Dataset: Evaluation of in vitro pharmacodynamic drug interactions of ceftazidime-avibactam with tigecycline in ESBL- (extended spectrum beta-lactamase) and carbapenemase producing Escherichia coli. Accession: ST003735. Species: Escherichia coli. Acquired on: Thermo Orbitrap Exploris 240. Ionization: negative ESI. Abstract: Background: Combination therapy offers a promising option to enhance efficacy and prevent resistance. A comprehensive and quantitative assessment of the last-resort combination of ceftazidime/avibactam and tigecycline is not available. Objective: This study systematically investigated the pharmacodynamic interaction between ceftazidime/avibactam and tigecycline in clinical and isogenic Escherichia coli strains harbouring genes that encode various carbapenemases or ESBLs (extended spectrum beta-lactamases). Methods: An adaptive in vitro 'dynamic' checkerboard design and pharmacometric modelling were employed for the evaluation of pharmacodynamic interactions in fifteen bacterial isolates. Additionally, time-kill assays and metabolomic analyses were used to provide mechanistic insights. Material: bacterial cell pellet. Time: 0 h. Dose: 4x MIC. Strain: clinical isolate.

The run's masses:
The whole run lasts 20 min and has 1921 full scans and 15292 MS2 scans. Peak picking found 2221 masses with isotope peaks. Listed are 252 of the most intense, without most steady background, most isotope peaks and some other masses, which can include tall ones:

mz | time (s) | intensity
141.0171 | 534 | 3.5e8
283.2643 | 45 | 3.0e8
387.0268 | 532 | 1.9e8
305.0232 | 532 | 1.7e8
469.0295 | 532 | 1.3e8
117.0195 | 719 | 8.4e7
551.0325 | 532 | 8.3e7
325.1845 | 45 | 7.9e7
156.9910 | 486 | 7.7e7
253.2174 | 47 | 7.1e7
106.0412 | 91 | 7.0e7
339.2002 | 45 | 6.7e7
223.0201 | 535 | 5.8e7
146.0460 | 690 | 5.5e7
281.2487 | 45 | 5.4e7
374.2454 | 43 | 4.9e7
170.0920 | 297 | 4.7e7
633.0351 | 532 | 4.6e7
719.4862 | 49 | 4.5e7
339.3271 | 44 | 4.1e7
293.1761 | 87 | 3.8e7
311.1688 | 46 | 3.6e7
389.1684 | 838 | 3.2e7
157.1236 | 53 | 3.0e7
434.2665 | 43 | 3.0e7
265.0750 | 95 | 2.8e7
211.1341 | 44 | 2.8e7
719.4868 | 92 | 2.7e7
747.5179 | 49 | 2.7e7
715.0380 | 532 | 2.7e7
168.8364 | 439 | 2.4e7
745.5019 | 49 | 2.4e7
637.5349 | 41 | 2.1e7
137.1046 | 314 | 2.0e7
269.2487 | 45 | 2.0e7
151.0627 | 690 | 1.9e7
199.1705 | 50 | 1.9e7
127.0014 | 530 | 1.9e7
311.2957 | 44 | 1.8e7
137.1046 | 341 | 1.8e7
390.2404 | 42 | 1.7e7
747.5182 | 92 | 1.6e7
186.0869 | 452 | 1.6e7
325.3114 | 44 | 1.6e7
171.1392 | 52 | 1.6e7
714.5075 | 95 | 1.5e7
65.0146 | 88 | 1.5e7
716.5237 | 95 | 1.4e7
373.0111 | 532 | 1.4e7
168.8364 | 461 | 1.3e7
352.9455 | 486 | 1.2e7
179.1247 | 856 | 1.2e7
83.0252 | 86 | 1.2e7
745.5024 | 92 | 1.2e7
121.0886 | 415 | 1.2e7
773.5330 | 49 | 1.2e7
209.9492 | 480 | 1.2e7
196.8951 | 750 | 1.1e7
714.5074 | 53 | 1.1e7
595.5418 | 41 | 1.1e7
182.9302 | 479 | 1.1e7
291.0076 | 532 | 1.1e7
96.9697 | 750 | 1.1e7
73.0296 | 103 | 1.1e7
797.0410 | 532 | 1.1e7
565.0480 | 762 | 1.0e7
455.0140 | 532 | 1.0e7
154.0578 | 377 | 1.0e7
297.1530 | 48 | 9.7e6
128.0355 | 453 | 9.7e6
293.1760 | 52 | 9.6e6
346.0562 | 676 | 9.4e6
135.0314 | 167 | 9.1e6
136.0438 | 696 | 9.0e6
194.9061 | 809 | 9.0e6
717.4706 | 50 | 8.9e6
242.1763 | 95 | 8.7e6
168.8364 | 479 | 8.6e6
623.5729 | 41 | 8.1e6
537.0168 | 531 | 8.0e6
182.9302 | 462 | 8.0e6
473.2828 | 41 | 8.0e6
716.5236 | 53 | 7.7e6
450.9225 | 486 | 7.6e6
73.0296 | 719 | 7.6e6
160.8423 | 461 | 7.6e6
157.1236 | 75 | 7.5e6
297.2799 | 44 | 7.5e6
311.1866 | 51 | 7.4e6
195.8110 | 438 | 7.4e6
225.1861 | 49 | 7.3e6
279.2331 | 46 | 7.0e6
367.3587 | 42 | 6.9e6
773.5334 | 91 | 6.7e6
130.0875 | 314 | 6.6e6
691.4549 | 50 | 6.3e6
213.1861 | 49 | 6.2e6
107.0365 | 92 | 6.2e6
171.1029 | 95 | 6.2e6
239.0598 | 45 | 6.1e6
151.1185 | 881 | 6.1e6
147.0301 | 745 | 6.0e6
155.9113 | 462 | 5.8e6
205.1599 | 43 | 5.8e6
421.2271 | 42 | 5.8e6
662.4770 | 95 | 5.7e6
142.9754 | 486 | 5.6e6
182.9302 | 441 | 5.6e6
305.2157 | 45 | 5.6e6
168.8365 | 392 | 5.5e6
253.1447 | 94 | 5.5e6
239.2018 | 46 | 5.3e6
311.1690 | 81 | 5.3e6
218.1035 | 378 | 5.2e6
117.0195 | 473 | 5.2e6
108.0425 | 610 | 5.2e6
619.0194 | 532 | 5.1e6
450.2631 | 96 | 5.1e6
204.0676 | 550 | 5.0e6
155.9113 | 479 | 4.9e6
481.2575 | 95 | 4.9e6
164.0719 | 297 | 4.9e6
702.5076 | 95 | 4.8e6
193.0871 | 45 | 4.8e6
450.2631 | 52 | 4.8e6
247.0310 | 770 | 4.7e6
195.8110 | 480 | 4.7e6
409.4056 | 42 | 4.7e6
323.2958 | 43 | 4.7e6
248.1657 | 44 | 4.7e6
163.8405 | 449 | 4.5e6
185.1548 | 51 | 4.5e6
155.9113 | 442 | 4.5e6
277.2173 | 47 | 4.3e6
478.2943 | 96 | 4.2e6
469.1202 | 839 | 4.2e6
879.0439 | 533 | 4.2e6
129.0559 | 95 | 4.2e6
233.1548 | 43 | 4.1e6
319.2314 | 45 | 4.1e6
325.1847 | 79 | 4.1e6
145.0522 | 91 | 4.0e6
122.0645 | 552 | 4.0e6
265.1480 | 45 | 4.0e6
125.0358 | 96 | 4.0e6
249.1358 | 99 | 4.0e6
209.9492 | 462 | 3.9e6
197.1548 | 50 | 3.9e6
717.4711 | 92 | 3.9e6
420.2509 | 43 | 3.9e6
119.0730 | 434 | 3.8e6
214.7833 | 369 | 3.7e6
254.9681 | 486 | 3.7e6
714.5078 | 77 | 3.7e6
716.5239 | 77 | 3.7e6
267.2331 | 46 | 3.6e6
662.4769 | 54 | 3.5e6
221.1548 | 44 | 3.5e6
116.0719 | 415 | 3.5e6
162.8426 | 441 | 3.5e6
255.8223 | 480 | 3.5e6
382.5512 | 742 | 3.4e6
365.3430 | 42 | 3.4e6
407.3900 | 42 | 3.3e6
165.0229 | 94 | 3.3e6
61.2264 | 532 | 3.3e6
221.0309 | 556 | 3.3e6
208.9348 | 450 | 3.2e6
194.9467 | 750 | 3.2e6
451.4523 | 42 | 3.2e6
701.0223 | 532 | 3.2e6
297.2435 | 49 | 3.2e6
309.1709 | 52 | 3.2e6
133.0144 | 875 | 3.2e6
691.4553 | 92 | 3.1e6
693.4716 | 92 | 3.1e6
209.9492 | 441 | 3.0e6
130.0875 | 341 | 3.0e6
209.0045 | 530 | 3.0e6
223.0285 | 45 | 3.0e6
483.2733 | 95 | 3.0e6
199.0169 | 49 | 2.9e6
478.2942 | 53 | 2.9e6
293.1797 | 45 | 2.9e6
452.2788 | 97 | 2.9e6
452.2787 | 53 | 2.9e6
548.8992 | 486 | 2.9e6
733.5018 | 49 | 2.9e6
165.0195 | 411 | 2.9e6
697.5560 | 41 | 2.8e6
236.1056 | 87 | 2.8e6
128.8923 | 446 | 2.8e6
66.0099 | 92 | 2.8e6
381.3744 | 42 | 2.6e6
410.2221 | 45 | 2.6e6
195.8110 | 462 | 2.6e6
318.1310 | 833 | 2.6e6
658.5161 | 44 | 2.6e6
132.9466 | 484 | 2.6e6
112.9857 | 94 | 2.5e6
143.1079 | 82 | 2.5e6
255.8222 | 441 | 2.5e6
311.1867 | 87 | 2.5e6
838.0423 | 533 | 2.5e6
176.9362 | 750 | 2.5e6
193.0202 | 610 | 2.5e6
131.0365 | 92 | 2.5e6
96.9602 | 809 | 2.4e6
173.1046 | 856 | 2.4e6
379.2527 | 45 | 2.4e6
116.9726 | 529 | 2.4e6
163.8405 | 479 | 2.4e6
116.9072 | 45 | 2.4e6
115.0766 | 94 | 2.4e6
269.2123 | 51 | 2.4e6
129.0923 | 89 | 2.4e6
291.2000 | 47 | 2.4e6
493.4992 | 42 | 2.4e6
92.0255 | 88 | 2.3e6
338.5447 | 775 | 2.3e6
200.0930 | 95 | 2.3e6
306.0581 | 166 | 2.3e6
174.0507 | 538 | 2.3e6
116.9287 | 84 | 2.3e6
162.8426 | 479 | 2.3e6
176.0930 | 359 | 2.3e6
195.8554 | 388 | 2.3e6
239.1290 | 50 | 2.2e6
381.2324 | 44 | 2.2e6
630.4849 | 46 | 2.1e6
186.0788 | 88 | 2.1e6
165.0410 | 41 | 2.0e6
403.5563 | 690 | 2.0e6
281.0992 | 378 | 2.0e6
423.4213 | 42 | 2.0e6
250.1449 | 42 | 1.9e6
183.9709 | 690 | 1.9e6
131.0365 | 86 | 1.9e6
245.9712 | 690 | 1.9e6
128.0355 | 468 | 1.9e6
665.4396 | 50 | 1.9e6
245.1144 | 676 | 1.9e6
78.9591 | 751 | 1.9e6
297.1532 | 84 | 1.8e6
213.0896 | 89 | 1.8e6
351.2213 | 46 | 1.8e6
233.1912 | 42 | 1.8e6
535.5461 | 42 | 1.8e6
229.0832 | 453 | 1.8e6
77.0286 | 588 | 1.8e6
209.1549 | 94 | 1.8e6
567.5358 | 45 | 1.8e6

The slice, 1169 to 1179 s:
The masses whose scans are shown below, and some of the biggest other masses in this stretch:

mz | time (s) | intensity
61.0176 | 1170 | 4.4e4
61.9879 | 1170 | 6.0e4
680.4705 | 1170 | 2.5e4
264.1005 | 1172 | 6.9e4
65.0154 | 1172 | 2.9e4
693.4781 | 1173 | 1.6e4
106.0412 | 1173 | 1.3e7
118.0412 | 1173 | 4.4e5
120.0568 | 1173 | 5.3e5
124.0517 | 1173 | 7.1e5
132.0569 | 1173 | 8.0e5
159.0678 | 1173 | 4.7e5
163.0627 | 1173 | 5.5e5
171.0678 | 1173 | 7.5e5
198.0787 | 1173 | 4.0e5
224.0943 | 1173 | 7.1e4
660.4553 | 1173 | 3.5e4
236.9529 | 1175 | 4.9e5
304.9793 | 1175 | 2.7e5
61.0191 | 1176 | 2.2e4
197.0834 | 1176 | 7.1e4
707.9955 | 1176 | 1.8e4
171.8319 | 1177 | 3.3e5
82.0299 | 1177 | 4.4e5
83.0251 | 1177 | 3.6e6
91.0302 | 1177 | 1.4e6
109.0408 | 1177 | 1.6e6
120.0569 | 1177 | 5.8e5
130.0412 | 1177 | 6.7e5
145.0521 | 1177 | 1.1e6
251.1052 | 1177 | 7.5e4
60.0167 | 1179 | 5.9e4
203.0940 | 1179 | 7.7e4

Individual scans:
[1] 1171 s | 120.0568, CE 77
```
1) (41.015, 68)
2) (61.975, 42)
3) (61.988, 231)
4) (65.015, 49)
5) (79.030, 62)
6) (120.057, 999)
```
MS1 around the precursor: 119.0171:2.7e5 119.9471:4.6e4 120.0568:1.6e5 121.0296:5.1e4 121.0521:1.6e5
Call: Ion formula C6H6N3-; adduct and structure open.

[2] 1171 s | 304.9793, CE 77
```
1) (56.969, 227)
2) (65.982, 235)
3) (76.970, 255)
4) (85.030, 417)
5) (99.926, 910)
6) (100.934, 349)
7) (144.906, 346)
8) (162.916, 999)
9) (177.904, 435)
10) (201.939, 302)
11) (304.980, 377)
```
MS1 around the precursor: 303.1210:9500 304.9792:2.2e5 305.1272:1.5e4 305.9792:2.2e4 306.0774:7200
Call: Reads as inorganic or metal-containing ion.

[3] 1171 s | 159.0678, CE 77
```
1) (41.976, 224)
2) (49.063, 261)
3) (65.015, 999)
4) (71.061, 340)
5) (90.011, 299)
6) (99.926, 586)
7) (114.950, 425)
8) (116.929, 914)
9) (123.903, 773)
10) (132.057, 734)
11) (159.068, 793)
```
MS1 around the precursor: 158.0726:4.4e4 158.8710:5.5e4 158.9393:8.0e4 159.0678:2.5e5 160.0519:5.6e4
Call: Ion formula C8H7N4-; adduct and structure open. This scan alone may not settle the call. Much of the strong signal is not assigned to this ion.

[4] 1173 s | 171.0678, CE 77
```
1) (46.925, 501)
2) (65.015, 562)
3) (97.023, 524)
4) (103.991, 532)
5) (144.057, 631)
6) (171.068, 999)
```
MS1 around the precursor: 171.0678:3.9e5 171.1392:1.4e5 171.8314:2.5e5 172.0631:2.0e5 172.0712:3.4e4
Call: Ion formula probably C9H7N4-.

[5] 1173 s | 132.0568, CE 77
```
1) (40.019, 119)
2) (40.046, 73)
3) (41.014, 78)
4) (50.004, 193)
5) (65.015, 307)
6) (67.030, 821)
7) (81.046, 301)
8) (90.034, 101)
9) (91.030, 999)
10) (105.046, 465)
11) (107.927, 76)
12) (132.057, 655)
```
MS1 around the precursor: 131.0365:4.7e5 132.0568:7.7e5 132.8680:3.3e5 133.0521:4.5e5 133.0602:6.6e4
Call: Ion formula C7H6N3-; adduct and structure open.
Annotated peaks: 40.019 C2H2N- (C5H4N2 lost); 50.004 C3N- (C4H6N2 lost); 65.015 C3HN2- (C4H5N lost); 67.030 C3H3N2- (C4H3N lost); 90.034 C6H4N- (CH2N2 lost); 91.030 C5H3N2- (C2H3N lost); 105.046 C6H5N2- (HCN lost); 132.057 precursor

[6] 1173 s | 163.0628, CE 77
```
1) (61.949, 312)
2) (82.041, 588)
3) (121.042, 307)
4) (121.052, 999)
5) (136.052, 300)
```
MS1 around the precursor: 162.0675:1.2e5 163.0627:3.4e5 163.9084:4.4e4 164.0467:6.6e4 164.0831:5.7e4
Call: Likely formula C7H8N4O ([M-H]-, ion C7H7N4O-).
Annotated peaks: 82.041 C3H4N3- (C4H3NO lost); 121.042 C6H5N2O- (CH2N2 lost); 121.052 C5H5N4- (C2H2O lost); 136.052 C6H6N3O- (HCN lost)
Ranked candidates for C7H8N4O [M-H]-: 0.26 5,6-dimethyl-1,2-dihydropyrazolo[3,4-b]pyrazin-3-one, Cc1nc2[nH][nH]c(=O)c2nc1C; 0.10 2-amino-5-methyl-6H-pyrazolo[1,5-a]pyrimidin-7-one, CC1=Nc2cc(N)nn2C(=O)C1; 0.04 7-ethyl-1H-[1,2,4]triazolo[4,3-a]pyrimidin-5-one, CCc1cc(=O)n2cn[nH]c2n1; 0.60 something else

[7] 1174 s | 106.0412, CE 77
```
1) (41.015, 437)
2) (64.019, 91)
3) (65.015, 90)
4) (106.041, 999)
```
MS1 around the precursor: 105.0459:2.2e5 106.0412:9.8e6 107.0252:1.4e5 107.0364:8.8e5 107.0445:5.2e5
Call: Ion formula C5H4N3-; adduct and structure open.
Annotated peaks: 64.019 C4H2N- (CH2N2 lost); 65.015 C3HN2- (C2H3N lost); 106.041 precursor

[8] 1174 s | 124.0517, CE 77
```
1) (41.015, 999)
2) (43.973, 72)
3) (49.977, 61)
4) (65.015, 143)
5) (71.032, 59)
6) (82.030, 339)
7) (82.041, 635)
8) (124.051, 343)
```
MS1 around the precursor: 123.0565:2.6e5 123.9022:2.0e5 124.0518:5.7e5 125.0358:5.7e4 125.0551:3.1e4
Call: Ion formula C5H6N3O-; adduct and structure open.
Annotated peaks: 65.015 C3HN2- (C2H5NO lost); 82.030 C4H4NO- (CH2N2 lost); 82.041 C3H4N3- (C2H2O lost); 124.051 precursor

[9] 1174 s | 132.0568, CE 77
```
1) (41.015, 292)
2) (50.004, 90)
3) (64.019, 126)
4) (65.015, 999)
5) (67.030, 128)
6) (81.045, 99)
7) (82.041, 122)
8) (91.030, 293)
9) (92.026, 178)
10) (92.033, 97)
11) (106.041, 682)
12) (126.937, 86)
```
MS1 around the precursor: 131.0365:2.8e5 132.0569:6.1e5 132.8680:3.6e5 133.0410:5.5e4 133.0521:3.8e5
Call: Ion formula C7H6N3-; adduct and structure open.
Annotated peaks: 50.004 C3N- (C4H6N2 lost); 64.019 C4H2N- (C3H4N2 lost); 65.015 C3HN2- (C4H5N lost); 67.030 C3H3N2- (C4H3N lost); 82.041 C3H4N3- (C4H2 lost); 91.030 C5H3N2- (C2H3N lost); 92.026 C4H2N3- (C3H4 lost); 106.041 C5H4N3- (C2H2 lost)

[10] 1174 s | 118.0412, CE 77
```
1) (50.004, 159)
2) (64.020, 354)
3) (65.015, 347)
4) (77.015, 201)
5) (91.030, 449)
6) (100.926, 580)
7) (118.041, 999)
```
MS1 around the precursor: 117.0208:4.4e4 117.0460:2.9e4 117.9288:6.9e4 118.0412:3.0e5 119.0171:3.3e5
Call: Likely formula C6H5N3 ([M-H]-, ion C6H4N3-).
Annotated peaks: 50.004 C3N- (C3H4N2 lost); 64.020 C4H2N- (C2H2N2 lost); 65.015 C3HN2- (C3H3N lost); 77.015 C4HN2- (C2H3N lost); 91.030 C5H3N2- (HCN lost); 118.041 precursor
Ranked candidates for C6H5N3 [M-H]-: 0.07 5H-pyrrolo[2,3-b]pyrazine, c1cnc2[nH]ccc2n1; 0.05 propane-1,1,3-tricarbonitrile, N#CCCC(C#N)C#N; 0.03 Pyrazolopyrimidine, c1cnc2ccnn2c1; 0.85 something else

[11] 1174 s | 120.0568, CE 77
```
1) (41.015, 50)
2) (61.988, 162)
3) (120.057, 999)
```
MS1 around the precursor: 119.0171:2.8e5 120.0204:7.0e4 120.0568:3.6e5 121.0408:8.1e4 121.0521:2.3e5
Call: Ion formula C6H6N3-; adduct and structure open. This scan alone may not settle the call.

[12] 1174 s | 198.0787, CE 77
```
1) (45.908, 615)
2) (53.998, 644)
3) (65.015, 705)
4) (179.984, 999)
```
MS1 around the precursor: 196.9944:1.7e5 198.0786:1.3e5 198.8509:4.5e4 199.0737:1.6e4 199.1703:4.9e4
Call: Ion formula C10H8N5-; adduct and structure open. This scan alone may not settle the call. Much of the strong signal is not assigned to this ion.

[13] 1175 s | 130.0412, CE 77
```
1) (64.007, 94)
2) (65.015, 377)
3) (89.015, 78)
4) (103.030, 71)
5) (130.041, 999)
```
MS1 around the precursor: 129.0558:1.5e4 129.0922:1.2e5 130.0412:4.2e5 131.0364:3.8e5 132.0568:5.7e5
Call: Likely formula C7H5N3 ([M-H]-, ion C7H4N3-).
Annotated peaks: 64.007 C3N2-•; 65.015 C3HN2- (C4H3N lost); 130.041 precursor
Ranked candidates for C7H5N3 [M-H]-: 0.05 (4-iminocyclohexa-2,5-dien-1-ylidene)cyanamide, N#CN=C1C=CC(=N)C=C1; 0.05 2-methylprop-1-ene-1,1,3-tricarbonitrile, CC(CC#N)=C(C#N)C#N; 0.04 Cc1[nH]c(C#N)cc1C#N (in silico); 0.86 something else

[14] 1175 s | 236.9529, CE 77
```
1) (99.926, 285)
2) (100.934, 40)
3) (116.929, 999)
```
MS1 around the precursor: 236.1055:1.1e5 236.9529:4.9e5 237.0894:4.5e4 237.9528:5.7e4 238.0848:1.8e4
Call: Reads as inorganic or metal-containing ion. This scan alone may not settle the call.

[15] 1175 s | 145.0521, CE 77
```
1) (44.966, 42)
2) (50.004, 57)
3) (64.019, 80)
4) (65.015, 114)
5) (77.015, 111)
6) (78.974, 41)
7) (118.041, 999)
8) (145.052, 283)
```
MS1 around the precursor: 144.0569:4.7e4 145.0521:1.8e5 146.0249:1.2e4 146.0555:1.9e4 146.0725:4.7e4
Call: Likely formula C7H6N4 ([M-H]-, ion C7H5N4-).
Annotated peaks: 50.004 C3N- (C4H5N3 lost); 64.019 C4H2N- (C3H3N3 lost); 65.015 C3HN2- (C4H4N2 lost); 77.015 C4HN2- (C3H4N2 lost); 118.041 C6H4N3- (HCN lost); 145.052 precursor

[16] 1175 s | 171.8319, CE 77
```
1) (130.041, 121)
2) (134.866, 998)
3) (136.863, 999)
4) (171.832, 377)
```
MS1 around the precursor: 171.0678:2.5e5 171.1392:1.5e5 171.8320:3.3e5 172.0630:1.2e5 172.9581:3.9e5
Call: Reads as inorganic or metal-containing ion. This scan alone may not settle the call.

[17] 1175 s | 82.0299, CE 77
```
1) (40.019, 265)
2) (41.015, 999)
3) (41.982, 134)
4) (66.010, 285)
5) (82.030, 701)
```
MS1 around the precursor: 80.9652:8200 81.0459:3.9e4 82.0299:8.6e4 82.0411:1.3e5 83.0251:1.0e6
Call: Ion formula probably C4H4NO-. This scan alone may not settle the call. The spectrum may be mixed.

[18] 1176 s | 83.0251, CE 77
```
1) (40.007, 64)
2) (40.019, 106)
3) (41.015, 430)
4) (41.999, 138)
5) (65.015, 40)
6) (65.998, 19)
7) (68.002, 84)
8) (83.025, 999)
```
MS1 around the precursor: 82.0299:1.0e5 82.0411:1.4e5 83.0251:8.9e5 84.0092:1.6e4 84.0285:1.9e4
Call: Ion formula C3H3N2O-; adduct and structure open.
Annotated peaks: 40.019 C2H2N- (HNCO lost); 41.999 CNO- (C2H3N lost); 65.015 C3HN2- (H2O lost); 65.998 C3NO- (NH3 lost); 68.002 C2N2O-•; 83.025 precursor

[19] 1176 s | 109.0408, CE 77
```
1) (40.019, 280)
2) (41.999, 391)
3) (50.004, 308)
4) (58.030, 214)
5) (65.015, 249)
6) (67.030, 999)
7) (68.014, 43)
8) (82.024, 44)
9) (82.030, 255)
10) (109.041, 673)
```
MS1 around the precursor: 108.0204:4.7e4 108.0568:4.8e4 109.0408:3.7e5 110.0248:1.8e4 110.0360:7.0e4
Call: Likely formula C5H6N2O ([M-H]-, ion C5H5N2O-).
Annotated peaks: 40.019 C2H2N- (C3H3NO lost); 41.999 CNO- (C4H5N lost); 50.004 C3N- (C2H5NO lost); 65.015 C3HN2- (C2H4O lost); 67.030 C3H3N2- (C2H2O lost); 68.014 C3H2NO- (C2H3N lost); 82.030 C4H4NO- (HCN lost); 109.041 precursor
Ranked candidates for C5H6N2O [M-H]-: 0.30 N-[(Z)-2-cyanoethenyl]acetamide, CC(=O)NC=CC#N; 0.08 N-(1-cyanoethenyl)acetamide, C=C(C#N)NC(C)=O; 0.62 something else

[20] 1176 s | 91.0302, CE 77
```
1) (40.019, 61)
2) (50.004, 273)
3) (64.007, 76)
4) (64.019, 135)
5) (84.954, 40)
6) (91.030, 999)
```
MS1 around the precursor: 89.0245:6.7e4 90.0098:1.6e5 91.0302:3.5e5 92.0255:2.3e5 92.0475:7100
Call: Ion formula C5H3N2-; adduct and structure open.
Annotated peaks: 50.004 C3N- (C2H3N lost); 64.007 C3N2-•; 64.019 C4H2N- (HCN lost); 91.030 precursor

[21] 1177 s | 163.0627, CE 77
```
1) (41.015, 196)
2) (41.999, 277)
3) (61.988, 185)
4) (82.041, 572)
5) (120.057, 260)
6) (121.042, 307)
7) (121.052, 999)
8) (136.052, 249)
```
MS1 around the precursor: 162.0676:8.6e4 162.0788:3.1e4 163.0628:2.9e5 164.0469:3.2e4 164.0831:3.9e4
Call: Ion formula C7H7N4O-; adduct and structure open.
Annotated peaks: 41.999 CNO- (C6H7N3 lost); 82.041 C3H4N3- (C4H3NO lost); 120.057 C6H6N3- (HNCO lost); 121.052 C5H5N4- (C2H2O lost); 136.052 C6H6N3O- (HCN lost)

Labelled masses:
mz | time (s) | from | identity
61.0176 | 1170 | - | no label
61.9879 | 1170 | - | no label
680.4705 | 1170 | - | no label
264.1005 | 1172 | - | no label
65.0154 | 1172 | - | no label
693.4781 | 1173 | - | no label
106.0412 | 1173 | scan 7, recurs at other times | C5H4N3- (perhaps background, or a peak's tail)
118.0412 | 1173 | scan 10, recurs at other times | probably C6H5N3 [M-H]- (perhaps background, or a peak's tail)
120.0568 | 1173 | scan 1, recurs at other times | probably C6H6N3- (perhaps background, or a peak's tail)
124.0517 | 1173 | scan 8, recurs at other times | C5H6N3O- (perhaps background, or a peak's tail)
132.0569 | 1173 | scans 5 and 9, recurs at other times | C7H6N3- (perhaps background, or a peak's tail)
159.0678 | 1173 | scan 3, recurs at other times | probably C8H7N4- (the spectrum may be mixed) (perhaps background, or a peak's tail)
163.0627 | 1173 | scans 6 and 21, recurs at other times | probably C7H8N4O [M-H]- (perhaps background, or a peak's tail)
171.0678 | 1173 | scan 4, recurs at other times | tentatively C9H7N4- (perhaps background, or a peak's tail)
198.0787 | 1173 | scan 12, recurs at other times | probably C10H8N5- (the spectrum may be mixed) (perhaps background, or a peak's tail)
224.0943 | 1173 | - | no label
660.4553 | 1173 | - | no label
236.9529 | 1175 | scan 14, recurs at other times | probably an inorganic or metal-containing ion (perhaps background, or a peak's tail)
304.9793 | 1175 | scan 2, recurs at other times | probably an inorganic or metal-containing ion (perhaps background, or a peak's tail)
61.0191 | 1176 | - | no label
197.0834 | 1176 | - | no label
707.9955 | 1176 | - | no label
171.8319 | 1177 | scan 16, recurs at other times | probably an inorganic or metal-containing ion (perhaps background, or a peak's tail)
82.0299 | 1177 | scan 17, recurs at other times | tentatively C4H4NO- (the spectrum may be mixed) (perhaps background, or a peak's tail)
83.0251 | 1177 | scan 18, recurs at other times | C3H3N2O- (perhaps background, or a peak's tail)
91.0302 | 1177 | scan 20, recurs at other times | C5H3N2- (perhaps background, or a peak's tail)
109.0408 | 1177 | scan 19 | probably C5H6N2O [M-H]-
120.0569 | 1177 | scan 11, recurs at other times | probably C6H6N3- (perhaps background, or a peak's tail)
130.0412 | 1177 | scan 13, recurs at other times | probably C7H5N3 [M-H]- (perhaps background, or a peak's tail)
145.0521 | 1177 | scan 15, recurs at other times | probably C7H6N4 [M-H]- (perhaps background, or a peak's tail)
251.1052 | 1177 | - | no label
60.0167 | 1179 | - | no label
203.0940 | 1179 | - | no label